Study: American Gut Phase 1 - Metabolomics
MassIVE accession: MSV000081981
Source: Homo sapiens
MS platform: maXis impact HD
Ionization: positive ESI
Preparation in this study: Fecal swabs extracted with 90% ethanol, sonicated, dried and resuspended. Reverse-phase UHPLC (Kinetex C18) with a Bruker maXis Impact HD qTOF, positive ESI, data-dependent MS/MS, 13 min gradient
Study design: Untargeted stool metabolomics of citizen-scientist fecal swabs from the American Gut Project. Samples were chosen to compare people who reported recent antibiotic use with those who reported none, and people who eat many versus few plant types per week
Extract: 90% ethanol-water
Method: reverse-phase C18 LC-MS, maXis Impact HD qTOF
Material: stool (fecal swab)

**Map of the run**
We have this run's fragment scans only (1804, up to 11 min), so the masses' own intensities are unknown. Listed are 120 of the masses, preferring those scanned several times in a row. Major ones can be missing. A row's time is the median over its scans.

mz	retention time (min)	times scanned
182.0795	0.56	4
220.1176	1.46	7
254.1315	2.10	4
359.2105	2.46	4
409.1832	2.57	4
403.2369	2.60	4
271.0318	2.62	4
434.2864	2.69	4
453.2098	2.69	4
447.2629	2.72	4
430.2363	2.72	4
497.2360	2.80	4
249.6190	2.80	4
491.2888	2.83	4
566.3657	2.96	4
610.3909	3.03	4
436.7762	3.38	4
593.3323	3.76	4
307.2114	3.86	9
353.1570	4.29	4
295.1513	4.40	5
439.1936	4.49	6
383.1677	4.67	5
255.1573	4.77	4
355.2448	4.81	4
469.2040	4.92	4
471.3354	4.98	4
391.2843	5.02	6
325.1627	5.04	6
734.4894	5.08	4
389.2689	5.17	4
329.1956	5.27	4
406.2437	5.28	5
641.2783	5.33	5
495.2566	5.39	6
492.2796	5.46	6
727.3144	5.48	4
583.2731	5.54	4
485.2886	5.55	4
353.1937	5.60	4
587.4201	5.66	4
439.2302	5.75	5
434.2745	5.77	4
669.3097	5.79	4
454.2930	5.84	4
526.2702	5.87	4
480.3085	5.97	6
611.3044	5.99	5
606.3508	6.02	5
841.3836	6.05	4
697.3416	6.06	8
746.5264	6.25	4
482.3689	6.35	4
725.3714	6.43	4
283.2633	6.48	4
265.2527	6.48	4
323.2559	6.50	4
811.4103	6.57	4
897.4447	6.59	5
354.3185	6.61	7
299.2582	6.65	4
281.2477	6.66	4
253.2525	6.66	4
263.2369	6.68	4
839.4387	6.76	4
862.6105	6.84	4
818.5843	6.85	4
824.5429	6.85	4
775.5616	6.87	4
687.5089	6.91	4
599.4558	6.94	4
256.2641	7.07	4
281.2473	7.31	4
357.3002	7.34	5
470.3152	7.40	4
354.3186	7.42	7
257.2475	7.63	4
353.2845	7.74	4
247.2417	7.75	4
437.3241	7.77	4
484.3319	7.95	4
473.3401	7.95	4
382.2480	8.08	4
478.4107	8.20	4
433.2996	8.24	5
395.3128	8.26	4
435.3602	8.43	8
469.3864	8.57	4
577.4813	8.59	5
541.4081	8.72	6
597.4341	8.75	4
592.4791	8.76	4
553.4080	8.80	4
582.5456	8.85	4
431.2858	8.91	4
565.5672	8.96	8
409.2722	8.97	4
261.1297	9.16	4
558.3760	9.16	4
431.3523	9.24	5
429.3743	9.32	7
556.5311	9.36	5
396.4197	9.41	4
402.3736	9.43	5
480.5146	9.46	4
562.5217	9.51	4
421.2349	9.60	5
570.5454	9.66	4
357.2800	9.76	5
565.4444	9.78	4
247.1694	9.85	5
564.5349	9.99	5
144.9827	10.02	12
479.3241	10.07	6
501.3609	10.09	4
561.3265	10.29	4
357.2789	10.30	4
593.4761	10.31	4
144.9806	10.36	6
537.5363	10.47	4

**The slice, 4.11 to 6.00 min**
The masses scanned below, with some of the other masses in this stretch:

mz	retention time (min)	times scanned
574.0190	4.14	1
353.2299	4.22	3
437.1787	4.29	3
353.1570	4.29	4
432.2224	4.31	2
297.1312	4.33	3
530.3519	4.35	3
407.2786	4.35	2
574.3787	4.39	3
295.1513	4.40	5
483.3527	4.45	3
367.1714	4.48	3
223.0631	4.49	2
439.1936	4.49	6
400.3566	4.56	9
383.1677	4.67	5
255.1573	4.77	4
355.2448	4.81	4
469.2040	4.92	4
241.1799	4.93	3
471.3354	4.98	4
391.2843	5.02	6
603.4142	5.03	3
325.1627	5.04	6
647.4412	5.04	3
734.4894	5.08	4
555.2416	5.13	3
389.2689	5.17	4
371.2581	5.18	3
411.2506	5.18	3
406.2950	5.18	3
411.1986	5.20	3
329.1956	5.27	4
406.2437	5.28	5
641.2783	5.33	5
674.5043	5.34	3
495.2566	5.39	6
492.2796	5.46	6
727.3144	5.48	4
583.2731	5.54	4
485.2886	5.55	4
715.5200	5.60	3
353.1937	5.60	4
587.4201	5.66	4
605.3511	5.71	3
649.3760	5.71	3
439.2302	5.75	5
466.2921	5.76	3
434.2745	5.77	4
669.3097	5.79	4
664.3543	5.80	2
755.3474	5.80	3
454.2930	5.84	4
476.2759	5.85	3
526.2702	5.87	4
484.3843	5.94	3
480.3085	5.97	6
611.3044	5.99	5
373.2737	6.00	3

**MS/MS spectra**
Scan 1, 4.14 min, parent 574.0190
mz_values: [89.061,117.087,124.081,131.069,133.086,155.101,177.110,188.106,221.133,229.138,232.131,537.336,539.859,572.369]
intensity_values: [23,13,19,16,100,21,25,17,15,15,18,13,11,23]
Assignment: Low-mass fragments fit 133.086 C6H13O3+. No formula scored well. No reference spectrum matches.

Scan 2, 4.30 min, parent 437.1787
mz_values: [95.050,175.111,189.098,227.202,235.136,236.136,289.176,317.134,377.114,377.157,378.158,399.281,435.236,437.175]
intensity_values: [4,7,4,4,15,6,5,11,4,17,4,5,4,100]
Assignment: Mass differences fit C2H4O2 to 377.157. Tentative composition C20H30NaO9+.

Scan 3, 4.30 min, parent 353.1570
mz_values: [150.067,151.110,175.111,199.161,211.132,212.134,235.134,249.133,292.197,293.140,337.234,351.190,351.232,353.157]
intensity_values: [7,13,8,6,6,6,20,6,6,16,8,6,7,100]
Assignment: Tentative composition C16H26NaO7+.

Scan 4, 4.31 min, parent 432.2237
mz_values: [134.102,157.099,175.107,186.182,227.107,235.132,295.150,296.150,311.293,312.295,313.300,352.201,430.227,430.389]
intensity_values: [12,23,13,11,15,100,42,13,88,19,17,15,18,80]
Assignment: Assigned ions: 296.150 C15H22NO5+, 235.132 C14H19O3+, 227.107 C15H15O2+. Tentative composition C20H34NO9+. Much of the strong signal is not assigned to this ion.

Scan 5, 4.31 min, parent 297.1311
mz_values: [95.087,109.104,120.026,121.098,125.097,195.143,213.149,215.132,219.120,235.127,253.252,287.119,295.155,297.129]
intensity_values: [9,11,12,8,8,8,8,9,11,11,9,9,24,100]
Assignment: Mass differences fit C6H8O6 to 121.098. The ion is C13H22NaO6+. A better scan would help confirm this.

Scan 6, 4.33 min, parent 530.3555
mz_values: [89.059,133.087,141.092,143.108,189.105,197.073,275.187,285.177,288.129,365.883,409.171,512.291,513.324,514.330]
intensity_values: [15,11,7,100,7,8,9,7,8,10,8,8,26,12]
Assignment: The ion is C24H52NO11+. A better scan would help confirm this.

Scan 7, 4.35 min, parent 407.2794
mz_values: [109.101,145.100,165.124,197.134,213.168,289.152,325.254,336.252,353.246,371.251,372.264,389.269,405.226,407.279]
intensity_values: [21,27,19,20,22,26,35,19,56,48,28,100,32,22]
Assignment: Mass differences fit H2O to 389.269, 3 H2O to 353.246. The ion is C24H39O5+.

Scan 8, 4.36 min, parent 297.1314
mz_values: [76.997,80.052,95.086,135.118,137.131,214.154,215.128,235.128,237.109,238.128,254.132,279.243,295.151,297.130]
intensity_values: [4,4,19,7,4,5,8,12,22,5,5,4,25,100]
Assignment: Mass differences fit C2H4O2 to 237.109. The ion is C13H22NaO6+. A better scan would help confirm this.

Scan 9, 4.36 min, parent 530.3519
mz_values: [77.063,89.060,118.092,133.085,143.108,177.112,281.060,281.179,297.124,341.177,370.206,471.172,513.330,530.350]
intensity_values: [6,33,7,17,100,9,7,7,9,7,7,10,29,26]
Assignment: The ion is C24H52NO11+. A better scan would help confirm this.

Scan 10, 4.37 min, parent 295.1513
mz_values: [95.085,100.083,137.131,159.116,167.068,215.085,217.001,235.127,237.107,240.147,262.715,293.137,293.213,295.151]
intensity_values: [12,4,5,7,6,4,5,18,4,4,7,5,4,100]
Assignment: Fragments: 167.068 C7H12NaO3+, 159.116 C12H15+, 95.085 C7H11+. Tentative composition C14H24NaO5+.

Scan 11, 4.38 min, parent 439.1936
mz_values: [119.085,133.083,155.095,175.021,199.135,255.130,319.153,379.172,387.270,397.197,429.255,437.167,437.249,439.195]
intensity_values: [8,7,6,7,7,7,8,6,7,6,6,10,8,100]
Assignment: Mass differences fit C2H4O2 to 379.172. Tentative composition C20H32NaO9+. A better scan would help confirm this.

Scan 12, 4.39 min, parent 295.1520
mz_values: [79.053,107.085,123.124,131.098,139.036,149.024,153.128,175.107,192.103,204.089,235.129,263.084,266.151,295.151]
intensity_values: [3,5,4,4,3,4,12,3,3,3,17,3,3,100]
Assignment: Tentative composition C14H24NaO5+.

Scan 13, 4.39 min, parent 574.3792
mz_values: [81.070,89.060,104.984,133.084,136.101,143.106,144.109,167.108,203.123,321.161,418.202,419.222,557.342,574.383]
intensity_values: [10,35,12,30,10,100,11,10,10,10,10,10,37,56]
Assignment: Low-mass fragments fit 89.060 C4H9O2+, 81.070 C6H9+. No formula scored well. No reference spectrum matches.

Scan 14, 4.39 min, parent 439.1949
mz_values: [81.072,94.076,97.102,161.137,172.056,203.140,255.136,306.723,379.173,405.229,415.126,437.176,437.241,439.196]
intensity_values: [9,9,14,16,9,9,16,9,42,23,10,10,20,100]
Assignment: Mass differences fit C2H4O2 to 379.173. Tentative composition C20H32NaO9+. A better scan would help confirm this.

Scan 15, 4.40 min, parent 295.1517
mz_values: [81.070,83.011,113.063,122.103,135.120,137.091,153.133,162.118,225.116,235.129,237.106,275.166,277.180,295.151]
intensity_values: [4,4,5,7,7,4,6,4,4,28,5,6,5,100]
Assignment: Tentative composition C14H24NaO5+. A better scan would help confirm this.

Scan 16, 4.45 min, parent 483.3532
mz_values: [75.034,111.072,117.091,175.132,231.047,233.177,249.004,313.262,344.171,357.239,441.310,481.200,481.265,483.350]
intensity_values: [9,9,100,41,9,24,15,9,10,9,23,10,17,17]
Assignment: Likely PPG (8), CC(O)COC(C)COC(C)COC(C)COC(C)COC(C)COC(C)COC(C)CO (C24H50O9, [M+H]+). (p = 0.80). Likely class: Organooxygen compounds.
Chance of each structure for C24H50O9 [M+H]+:
  PPG (8), CC(O)COC(C)COC(C)COC(C)COC(C)COC(C)COC(C)COC(C)CO (80%)
  CC(O)COC(C)COC(C)COC(C)COCC(C)OCC(C)OCC(C)OCC(C)O (3%)
  other (17%)

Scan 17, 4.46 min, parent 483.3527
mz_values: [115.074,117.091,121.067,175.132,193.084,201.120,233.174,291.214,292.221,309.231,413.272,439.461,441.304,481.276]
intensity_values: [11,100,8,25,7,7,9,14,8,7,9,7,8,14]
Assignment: Likely PPG (8), CC(O)COC(C)COC(C)COC(C)COC(C)COC(C)COC(C)COC(C)CO (C24H50O9, [M+H]+). (p = 0.83). Likely class: Organooxygen compounds.
Chance of each structure for C24H50O9 [M+H]+:
  PPG (8), CC(O)COC(C)COC(C)COC(C)COC(C)COC(C)COC(C)COC(C)CO (83%)
  CC(O)COC(C)COC(C)COC(C)COCC(C)OCC(C)OCC(C)OCC(C)O (5%)
  other (12%)

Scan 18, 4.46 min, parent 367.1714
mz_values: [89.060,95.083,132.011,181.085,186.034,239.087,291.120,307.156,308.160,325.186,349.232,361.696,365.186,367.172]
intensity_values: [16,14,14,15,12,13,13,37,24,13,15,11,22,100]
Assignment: Tentative composition C17H28NaO7+. A better scan would help confirm this.

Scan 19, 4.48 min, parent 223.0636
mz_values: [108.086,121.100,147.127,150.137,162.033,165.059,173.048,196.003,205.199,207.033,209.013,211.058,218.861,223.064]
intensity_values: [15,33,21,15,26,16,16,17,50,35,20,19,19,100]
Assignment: No formula scored well. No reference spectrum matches.

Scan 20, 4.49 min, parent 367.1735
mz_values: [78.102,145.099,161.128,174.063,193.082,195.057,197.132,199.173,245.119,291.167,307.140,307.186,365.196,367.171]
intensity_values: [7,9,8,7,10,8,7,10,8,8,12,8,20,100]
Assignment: Tentative composition C17H28NaO7+. A better scan would help confirm this.

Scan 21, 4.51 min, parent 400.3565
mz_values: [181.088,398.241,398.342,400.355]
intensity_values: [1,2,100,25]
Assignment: The ion is C27H46NO+. A better scan would help confirm this.

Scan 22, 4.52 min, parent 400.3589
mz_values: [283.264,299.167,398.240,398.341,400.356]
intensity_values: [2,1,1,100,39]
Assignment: The ion is C27H46NO+. A better scan would help confirm this.

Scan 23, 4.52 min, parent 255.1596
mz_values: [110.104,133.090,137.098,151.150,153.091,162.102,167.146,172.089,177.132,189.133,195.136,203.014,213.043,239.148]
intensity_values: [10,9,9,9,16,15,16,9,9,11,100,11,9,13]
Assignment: Tentative composition C14H23O4+. A better scan would help confirm this.

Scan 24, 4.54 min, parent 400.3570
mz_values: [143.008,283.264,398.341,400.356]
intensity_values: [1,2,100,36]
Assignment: Tentative composition C27H46NO+.

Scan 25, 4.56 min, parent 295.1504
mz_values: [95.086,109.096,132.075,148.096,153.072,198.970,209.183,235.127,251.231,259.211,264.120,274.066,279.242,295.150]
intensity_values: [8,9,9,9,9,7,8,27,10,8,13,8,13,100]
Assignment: Tentative composition C14H24NaO5+. A better scan would help confirm this.

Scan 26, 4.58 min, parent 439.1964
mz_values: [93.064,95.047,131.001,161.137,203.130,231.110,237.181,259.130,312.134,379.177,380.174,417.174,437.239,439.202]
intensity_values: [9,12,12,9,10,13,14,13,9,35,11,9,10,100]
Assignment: Mass differences fit C2H4O2 to 379.177. No formula scored well. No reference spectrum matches.

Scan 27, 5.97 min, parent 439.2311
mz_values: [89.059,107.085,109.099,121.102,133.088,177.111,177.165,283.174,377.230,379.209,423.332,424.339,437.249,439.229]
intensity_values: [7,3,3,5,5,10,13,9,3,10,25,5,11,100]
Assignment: Mass differences fit C2H4O2 to 379.209. C21H36NaO8+; most likely C21H36O8 as [M+Na]+. No structure assigned. (p = 0.80)

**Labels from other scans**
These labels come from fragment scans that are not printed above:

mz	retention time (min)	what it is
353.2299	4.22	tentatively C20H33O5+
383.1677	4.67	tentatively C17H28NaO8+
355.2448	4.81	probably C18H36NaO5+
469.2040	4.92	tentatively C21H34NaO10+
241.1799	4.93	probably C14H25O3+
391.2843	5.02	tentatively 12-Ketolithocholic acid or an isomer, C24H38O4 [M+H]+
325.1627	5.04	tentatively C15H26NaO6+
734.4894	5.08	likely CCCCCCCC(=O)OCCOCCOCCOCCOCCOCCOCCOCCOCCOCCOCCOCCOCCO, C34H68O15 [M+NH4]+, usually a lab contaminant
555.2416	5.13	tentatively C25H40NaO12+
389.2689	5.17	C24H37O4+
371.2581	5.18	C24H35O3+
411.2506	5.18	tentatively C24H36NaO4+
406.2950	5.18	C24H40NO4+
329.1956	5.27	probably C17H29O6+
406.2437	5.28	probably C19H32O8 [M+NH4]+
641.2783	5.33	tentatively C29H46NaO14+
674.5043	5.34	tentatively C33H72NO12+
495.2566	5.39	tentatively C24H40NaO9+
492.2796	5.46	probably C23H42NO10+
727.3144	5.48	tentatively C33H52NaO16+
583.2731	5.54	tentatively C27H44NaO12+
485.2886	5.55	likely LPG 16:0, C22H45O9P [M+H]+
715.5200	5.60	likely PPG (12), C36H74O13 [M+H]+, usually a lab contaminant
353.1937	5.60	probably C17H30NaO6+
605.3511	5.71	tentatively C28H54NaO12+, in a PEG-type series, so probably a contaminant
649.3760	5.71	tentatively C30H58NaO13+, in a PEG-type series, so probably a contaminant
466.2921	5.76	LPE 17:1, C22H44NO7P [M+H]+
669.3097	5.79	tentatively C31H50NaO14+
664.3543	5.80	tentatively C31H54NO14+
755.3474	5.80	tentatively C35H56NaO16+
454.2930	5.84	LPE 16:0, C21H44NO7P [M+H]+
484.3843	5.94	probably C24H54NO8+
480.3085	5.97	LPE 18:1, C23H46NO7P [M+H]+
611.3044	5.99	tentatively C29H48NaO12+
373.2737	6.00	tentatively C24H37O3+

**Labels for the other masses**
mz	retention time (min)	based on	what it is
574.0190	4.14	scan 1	unknown
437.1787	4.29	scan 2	tentatively C20H30NaO9+
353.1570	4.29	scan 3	tentatively C16H26NaO7+
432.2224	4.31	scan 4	tentatively C20H34NO9+ (the spectrum may be mixed)
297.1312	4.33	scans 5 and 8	probably C13H22NaO6+
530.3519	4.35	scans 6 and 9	probably C24H52NO11+
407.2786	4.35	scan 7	probably C24H39O5+
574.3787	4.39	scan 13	unknown
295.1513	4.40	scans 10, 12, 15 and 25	tentatively C14H24NaO5+
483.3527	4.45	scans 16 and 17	likely PPG (8), C24H50O9 [M+H]+, usually a lab contaminant
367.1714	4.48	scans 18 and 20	tentatively C17H28NaO7+
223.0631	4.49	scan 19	unknown
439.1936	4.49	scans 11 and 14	tentatively C20H32NaO9+
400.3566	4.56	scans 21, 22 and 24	probably C27H46NO+
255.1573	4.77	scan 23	tentatively C14H23O4+
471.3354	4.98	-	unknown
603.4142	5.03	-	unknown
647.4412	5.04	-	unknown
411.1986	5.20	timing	probably [M+Na]+ of the molecule that gives 406.2437 (C19H32O8)
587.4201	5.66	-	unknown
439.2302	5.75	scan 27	probably C21H36O8 [M+Na]+
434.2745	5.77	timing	probably [M+NH4]+ of the molecule that gives 439.2302 (C21H36O8)
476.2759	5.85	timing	probably [M+Na]+ of the molecule that gives 454.2930 (LPE 16:0)
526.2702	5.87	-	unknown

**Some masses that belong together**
- At 5.28 min, 2 masses probably come from one molecule, C19H32O8: 406.2437 [M+NH4]+ and 411.1986 [M+Na]+.
- At 5.75 min, 2 masses probably come from one molecule, C21H36O8: 439.2302 [M+Na]+ and 434.2745 [M+NH4]+.
- At 5.84 min, 2 masses probably come from one molecule, LPE 16:0 (C21H44NO7P): 454.2930 [M+H]+ and 476.2759 [M+Na]+.